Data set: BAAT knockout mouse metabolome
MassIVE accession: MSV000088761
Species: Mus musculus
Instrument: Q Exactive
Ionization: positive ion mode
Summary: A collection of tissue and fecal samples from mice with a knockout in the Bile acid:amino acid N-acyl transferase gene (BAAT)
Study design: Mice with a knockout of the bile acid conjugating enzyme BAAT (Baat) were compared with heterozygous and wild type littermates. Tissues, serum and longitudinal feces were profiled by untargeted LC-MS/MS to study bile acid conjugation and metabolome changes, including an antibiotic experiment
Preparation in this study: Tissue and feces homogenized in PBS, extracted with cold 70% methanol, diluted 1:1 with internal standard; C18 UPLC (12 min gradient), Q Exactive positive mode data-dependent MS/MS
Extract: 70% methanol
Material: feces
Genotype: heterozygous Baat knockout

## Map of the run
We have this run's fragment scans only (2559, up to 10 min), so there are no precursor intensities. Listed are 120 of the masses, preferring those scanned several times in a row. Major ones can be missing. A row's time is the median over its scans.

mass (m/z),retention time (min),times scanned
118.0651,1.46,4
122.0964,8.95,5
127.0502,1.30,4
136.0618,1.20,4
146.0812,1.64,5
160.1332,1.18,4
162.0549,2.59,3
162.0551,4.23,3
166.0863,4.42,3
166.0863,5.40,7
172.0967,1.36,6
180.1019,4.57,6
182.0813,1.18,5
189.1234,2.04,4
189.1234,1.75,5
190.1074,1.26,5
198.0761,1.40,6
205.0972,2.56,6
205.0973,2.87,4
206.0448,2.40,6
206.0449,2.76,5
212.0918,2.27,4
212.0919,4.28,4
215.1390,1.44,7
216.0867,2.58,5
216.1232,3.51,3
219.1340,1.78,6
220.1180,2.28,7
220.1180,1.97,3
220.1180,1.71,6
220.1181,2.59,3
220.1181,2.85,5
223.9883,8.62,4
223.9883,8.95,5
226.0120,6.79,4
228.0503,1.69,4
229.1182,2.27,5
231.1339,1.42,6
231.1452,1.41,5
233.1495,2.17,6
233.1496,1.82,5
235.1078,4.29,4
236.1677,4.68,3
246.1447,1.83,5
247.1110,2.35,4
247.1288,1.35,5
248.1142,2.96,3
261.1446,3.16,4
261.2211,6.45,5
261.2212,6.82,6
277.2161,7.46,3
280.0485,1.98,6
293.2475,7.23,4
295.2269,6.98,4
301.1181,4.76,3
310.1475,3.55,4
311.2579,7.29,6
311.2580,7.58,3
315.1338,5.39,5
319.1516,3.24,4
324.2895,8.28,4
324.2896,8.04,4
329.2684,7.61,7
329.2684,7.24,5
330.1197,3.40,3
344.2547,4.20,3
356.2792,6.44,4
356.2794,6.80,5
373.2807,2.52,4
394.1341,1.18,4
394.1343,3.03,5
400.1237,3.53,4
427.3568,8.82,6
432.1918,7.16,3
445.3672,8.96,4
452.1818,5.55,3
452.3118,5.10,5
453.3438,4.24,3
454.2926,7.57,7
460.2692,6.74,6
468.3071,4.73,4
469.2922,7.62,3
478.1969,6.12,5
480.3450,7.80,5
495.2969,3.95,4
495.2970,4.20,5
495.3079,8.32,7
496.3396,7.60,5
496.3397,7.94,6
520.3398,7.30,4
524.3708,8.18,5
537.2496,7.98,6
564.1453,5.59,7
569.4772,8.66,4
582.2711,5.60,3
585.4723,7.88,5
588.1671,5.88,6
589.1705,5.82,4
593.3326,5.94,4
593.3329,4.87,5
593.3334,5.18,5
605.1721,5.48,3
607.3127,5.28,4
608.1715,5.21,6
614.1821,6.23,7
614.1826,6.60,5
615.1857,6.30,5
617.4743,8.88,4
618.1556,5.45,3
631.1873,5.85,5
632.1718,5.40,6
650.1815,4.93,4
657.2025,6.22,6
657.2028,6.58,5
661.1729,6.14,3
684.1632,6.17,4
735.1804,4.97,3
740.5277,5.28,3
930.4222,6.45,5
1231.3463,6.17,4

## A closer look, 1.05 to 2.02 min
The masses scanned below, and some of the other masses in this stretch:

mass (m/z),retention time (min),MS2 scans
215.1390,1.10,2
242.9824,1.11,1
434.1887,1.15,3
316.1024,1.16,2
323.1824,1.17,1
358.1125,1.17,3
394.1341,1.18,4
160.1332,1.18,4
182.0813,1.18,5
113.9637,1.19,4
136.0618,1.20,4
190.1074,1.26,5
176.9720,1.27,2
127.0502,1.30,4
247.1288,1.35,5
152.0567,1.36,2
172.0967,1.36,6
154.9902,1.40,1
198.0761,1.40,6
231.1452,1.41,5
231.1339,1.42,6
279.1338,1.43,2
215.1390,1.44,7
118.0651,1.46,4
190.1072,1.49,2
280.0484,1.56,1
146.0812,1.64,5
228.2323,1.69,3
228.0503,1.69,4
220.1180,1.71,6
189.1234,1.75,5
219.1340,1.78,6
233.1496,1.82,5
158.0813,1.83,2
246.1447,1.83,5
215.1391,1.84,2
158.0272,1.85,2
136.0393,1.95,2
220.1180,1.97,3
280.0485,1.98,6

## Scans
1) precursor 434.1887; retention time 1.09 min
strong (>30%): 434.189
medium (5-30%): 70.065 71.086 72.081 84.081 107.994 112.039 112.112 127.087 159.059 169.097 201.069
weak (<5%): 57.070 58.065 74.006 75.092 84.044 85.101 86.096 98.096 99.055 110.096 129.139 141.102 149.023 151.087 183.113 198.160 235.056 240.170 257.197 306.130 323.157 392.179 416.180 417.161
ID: Ion C17H32N5O4S2+, likely [M+H]+ of C17H31N5O4S2; structure open. Class: Carboxylic acids and derivatives.
Peaks:
- 57.070 = C4H9+
- 58.065 = C3H8N+
- 70.065 = C4H8N+
- 71.086 = C5H11+
- 72.081 = C4H10N+
- 74.006 = C2H4NS+
- 75.092 = C3H11N2+
- 84.044 = C4H6NO+
- 84.081 = C5H10N+
- 85.101 = C6H13+
- 86.096 = C5H12N+
- 98.096 = C6H12N+
- 99.055 = C4H7N2O+
- 107.994 = C2H6NS2+
- 110.096 = C7H12N+
- 112.039 = C5H6NO2+
- 112.112 = C7H14N+
- 127.087 = C6H11N2O+
- 129.139 = C7H17N2+
- 141.102 = C7H13N2O+
- 149.023 = C8H5O3+
- 151.087 = C8H11N2O+
- 159.059 = C6H11N2OS+
- 169.097 = C8H13N2O2+
- 183.113 = C9H15N2O2+
- 198.160 = C10H20N3O+
- 235.056 = C8H15N2O2S2+
- 240.170 = C12H22N3O2+
- 257.197 = C12H25N4O2+
- 306.130 = C12H24N3O2S2+
- 323.157 = C12H27N4O2S2+
- 392.179 = C15H30N5O3S2+ (loss of C2H2O)
- 416.180 = C17H30N5O3S2+ (loss of H2O)
- 417.161 = C17H29N4O4S2+ (loss of NH3)
- 434.189 = C17H32N5O4S2+ precursor

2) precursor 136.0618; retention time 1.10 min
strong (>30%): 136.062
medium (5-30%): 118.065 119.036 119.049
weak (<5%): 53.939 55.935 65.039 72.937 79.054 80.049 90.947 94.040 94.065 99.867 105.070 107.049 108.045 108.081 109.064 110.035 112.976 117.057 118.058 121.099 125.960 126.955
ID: Composition C5H6N5+; not identified further.

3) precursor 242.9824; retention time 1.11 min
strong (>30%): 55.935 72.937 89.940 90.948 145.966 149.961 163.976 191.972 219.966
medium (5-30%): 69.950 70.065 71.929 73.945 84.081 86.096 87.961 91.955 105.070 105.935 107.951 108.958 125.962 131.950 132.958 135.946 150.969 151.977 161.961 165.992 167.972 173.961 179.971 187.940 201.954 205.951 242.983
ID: Likely inorganic or metal-containing ion.

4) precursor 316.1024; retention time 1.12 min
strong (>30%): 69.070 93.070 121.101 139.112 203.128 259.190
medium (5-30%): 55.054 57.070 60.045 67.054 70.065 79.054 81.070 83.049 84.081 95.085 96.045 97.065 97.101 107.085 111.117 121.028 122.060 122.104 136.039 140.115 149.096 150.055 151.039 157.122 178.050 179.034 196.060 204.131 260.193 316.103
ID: Composition C13H18NO8+; not identified further. A better scan would help confirm this.
Ranked candidates:
- N-Acetyl-9-O-acetylneuraminic acid, CC(=O)NC1C(O)CC(O)(C(=O)O)OC1C(O)C(O)COC(C)=O as [M+H-2H2O]+ (18%)
- 5-N-Acetyl-9-O-acetyl-2-deoxy-2,3-didehydro-neuraminic acid, CC(=O)NC1C(O)C=C(C(=O)O)OC1C(O)C(O)COC(C)=O as [M+H-H2O]+ (12%)
- CC(=O)NC1C(O)CC2(OC(C)=O)OC1C(C(O)CO)OC2=O as [M+H-H2O]+ (3%)
- not listed (67%)
Peaks:
- 55.054 = C4H7+
- 57.070 = C4H9+
- 60.045 = C2H6NO+
- 67.054 = C5H7+
- 69.070 = C5H9+
- 70.065 = C4H8N+
- 79.054 = C6H7+
- 81.070 = C6H9+
- 83.049 = C5H7O+
- 84.081 = C5H10N+
- 93.070 = C7H9+
- 95.085 = C7H11+
- 96.045 = C5H6NO+
- 97.065 = C6H9O+
- 97.101 = C7H13+
- 107.085 = C8H11+
- 111.117 = C8H15+
- 121.028 = C7H5O2+
- 121.101 = C9H13+
- 122.060 = C7H8NO+
- 136.039 = C7H6NO2+
- 139.112 = C9H15O+
- 149.096 = C10H13O+
- 150.055 = C8H8NO2+
- 151.039 = C8H7O3+
- 178.050 = C9H8NO3+
- 179.034 = C9H7O4+
- 196.060 = C9H10NO4+
- 316.103 = C13H18NO8+ precursor

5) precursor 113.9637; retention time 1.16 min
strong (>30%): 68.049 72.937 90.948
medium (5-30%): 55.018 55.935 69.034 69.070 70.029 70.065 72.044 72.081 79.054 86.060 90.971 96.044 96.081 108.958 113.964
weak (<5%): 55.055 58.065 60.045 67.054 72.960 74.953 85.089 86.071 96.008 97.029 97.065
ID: Reads as iron adduct ion (FeC2H4NO+).

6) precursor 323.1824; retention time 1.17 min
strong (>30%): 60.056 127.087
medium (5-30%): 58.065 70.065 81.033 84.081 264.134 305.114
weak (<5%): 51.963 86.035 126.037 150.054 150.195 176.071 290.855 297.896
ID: Best ion formula, uncertain: C14H23N6O3+.
Peaks:
- 58.065 = C3H8N+
- 70.065 = C4H8N+
- 81.033 = C5H5O+
- 84.081 = C5H10N+
- 127.087 = C6H11N2O+
- 150.054 = C8H8NO2+
- 264.134 = C13H18N3O3+ (loss of CH5N3)

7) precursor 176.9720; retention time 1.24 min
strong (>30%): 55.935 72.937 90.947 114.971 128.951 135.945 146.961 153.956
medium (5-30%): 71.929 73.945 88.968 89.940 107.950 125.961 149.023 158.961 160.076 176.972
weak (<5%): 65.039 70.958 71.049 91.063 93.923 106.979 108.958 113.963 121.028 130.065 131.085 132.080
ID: Likely inorganic or metal-containing ion.

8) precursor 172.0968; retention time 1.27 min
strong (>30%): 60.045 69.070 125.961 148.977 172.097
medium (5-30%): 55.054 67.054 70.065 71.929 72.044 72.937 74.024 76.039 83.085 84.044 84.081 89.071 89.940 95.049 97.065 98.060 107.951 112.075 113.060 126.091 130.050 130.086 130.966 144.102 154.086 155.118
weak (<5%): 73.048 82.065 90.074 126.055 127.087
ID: Best ion formula, uncertain: C8H14NO3+.
Peaks:
- 55.054 = C4H7+
- 60.045 = C2H6NO+
- 67.054 = C5H7+
- 69.070 = C5H9+
- 70.065 = C4H8N+
- 72.044 = C3H6NO+
- 74.024 = C2H4NO2+ (loss of C6H10O)
- 76.039 = C2H6NO2+ (loss of C6H8O)
- 83.085 = C6H11+ (loss of C2H3NO3)
- 84.044 = C4H6NO+ (loss of C4H8O2)
- 84.081 = C5H10N+ (loss of C3H4O3)
- 95.049 = C6H7O+ (loss of C2H7NO2)
- 97.065 = C6H9O+ (loss of C2H5NO2)
- 98.060 = C5H8NO+ (loss of C3H6O2)
- 112.075 = C6H10NO+ (loss of C2H4O2)
- 113.060 = C6H9O2+ (loss of C2H5NO)
- 126.091 = C7H12NO+ (loss of CH2O2)
- 130.050 = C5H8NO3+ (loss of C3H6)
- 130.086 = C6H12NO2+ (loss of C2H2O)
- 144.102 = C7H14NO2+ (loss of CO)
- 154.086 = C8H12NO2+ (loss of H2O)
- 172.097 = C8H14NO3+ precursor

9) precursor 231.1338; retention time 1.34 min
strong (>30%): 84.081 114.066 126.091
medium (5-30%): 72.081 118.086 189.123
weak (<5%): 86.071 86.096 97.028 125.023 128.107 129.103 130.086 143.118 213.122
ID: Likely N,N'-Diacetyl-lysine, CC(=O)NCCCCC(NC(C)=O)C(=O)O (C10H18N2O4, [M+H]+). Class: Carboxylic acids and derivatives.
Ranked candidates for C10H18N2O4 [M+H]+:
- N,N'-Diacetyl-lysine, CC(=O)NCCCCC(NC(C)=O)C(=O)O (76%)
- not listed (24%)
Peaks:
- 72.081 = C4H10N+
- 84.081 = C5H10N+
- 118.086 = C5H12NO2+
- 126.091 = C7H12NO+
- 189.123 = C8H17N2O3+ (loss of C2H2O)
- 213.122 = C10H17N2O3+ (loss of H2O)

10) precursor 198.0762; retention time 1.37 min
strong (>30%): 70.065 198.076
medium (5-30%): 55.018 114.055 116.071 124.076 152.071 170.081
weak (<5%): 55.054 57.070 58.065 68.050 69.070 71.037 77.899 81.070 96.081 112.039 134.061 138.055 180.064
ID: Likely Succinyl-L-proline, O=C(O)CCC(=O)N1CCCC1C(=O)O (C9H13NO5, [M+H-H2O]+). Class: Carboxylic acids and derivatives.
Ranked candidates for C9H13NO5 [M+H-H2O]+:
- Succinyl-L-proline, O=C(O)CCC(=O)N1CCCC1C(=O)O (78%)
- not listed (22%)
Peaks:
- 55.018 = C3H3O+
- 55.054 = C4H7+
- 57.070 = C4H9+
- 58.065 = C3H8N+
- 68.050 = C4H6N+
- 69.070 = C5H9+
- 70.065 = C4H8N+ pyrrolinium (proline/pyrrolidine immonium)
- 81.070 = C6H9+
- 96.081 = C6H10N+
- 112.039 = C5H6NO2+ (loss of C4H6O2)
- 114.055 = C5H8NO2+ from *N1CCCC1C(=O)O
- 116.071 = C5H10NO2+ from *N1CCCC1C(=O)O
- 124.076 = C7H10NO+ (loss of C2H2O3)
- 138.055 = C7H8NO2+ (loss of C2H4O2)
- 152.071 = C8H10NO2+ (loss of CH2O2)
- 170.081 = C8H12NO3+ (loss of CO)
- 198.076 = C9H12NO4+ precursor

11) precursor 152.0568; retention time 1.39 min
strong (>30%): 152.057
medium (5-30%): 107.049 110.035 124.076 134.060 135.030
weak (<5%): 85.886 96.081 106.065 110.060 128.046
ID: Composition C5H6N5O+; not identified further.

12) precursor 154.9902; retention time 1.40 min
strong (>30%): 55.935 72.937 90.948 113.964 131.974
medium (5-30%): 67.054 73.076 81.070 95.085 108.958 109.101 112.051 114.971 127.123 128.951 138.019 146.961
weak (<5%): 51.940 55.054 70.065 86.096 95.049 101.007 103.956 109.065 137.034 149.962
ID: Likely inorganic or metal-containing ion.

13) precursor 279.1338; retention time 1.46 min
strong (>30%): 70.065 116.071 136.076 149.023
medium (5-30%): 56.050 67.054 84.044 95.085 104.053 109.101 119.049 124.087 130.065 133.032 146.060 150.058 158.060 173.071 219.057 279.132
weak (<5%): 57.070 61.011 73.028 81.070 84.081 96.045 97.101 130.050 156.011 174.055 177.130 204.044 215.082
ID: Likely tyrosyl-proline, NC(Cc1ccc(O)cc1)C(=O)N1CCCC1C(=O)O or a close isomer (C14H18N2O4, [M+H]+).
Peaks:
- 56.050 = C3H6N+
- 57.070 = C4H9+
- 67.054 = C5H7+
- 70.065 = C4H8N+
- 81.070 = C6H9+
- 84.044 = C4H6NO+
- 95.085 = C7H11+
- 109.101 = C8H13+
- 116.071 = C5H10NO2+
- 119.049 = C8H7O+
- 130.065 = C9H8N+
- 136.076 = C8H10NO+
- 146.060 = C9H8NO+
- 149.023 = C8H5O3+
- 158.060 = C10H8NO+
- 173.071 = C10H9N2O+
- 174.055 = C10H8NO2+
- 279.132 = C14H19N2O4+ precursor

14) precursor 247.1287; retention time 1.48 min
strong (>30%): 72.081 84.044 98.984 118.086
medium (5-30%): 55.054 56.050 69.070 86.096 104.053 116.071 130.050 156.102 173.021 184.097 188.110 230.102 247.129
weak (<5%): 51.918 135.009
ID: [M+H]+ of C10H18N2O5; best candidate, uncertain: gamma-glutamylvaline, CC(C)C(NC(=O)CCC(N)C(=O)O)C(=O)O.
Ranked candidates for C10H18N2O5 [M+H]+:
- gamma-glutamylvaline, CC(C)C(NC(=O)CCC(N)C(=O)O)C(=O)O (69%)
- 2-amino-5-[[(1S)-1-carboxybutyl]amino]-5-oxopentanoic acid, CCCC(NC(=O)CCC(N)C(=O)O)C(=O)O (4%)
- not listed (27%)
Peaks:
- 55.054 = C4H7+
- 56.050 = C3H6N+
- 69.070 = C5H9+
- 72.081 = C4H10N+
- 84.044 = C4H6NO+
- 86.096 = C5H12N+
- 116.071 = C5H10NO2+
- 118.086 = C5H12NO2+
- 130.050 = C5H8NO3+
- 156.102 = C8H14NO2+ (loss of C2H5NO3)
- 184.097 = C9H14NO3+ (loss of CH5NO2)
- 230.102 = C10H16NO5+ (loss of NH3)
- 247.129 = C10H19N2O5+ precursor

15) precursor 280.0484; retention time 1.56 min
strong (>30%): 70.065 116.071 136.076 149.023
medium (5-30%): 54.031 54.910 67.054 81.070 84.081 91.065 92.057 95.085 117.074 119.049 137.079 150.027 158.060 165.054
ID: Tentative formulas, best first: C9H14NO7S+, score 0.60; C12H11ClN3O3+, score 0.29. If right, neutral C9H13NO7S, [M+H]+. Under C9H14NO7S+: fragments: 149.023 C8H5O3+, 136.076 C8H10NO+, 119.049 C8H7O+, 116.071 C5H10NO2+, 95.085 C7H11+, 84.081 C5H10N+, 81.070 C6H9+, 70.065 C4H8N+, 67.054 C5H7+.

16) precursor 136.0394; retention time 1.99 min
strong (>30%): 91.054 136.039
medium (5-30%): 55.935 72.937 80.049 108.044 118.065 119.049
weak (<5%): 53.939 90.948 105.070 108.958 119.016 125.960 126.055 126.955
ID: Composition C7H6NO2+; not identified further.

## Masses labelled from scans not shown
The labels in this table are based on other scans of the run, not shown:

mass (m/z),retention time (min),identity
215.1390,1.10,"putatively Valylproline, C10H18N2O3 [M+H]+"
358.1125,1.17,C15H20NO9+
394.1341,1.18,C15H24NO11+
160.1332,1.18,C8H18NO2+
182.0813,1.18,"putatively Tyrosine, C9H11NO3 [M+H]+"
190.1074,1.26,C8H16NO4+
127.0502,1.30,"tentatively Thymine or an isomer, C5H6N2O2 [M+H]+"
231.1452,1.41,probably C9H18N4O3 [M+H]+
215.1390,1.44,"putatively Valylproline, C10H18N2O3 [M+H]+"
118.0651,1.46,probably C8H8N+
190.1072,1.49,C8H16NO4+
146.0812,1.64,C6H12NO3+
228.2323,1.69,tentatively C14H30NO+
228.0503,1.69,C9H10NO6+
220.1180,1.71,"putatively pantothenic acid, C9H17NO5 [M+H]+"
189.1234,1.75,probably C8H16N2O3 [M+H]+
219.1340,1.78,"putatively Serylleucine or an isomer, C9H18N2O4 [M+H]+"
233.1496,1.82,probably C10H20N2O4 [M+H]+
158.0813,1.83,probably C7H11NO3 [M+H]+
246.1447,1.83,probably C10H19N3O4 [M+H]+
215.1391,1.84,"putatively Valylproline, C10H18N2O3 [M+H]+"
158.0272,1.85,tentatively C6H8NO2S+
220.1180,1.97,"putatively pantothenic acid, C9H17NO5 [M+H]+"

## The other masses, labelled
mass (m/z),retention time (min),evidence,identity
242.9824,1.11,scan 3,probably an inorganic or metal-containing ion
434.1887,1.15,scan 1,probably C17H31N5O4S2 [M+H]+
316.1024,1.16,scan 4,probably C13H18NO8+
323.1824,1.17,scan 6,tentatively C14H23N6O3+
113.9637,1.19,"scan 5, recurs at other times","probably an iron adduct ion (perhaps background, or a peak's tail)"
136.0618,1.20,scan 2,probably C5H6N5+
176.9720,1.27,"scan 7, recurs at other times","probably an inorganic or metal-containing ion (perhaps background, or a peak's tail)"
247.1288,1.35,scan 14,"tentatively gamma-glutamylvaline, C10H18N2O5 [M+H]+"
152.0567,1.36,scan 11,probably C5H6N5O+
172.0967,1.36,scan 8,tentatively C8H14NO3+
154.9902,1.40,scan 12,probably an inorganic or metal-containing ion
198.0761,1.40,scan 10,"likely Succinyl-L-proline, C9H13NO5 [M+H-H2O]+"
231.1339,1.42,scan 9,"likely N,N'-Diacetyl-lysine, C10H18N2O4 [M+H]+"
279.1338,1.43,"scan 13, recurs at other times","likely tyrosyl-proline or an isomer, C14H18N2O4 [M+H]+ (perhaps background, or a peak's tail)"
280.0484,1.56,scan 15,unknown
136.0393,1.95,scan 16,probably C7H6NO2+
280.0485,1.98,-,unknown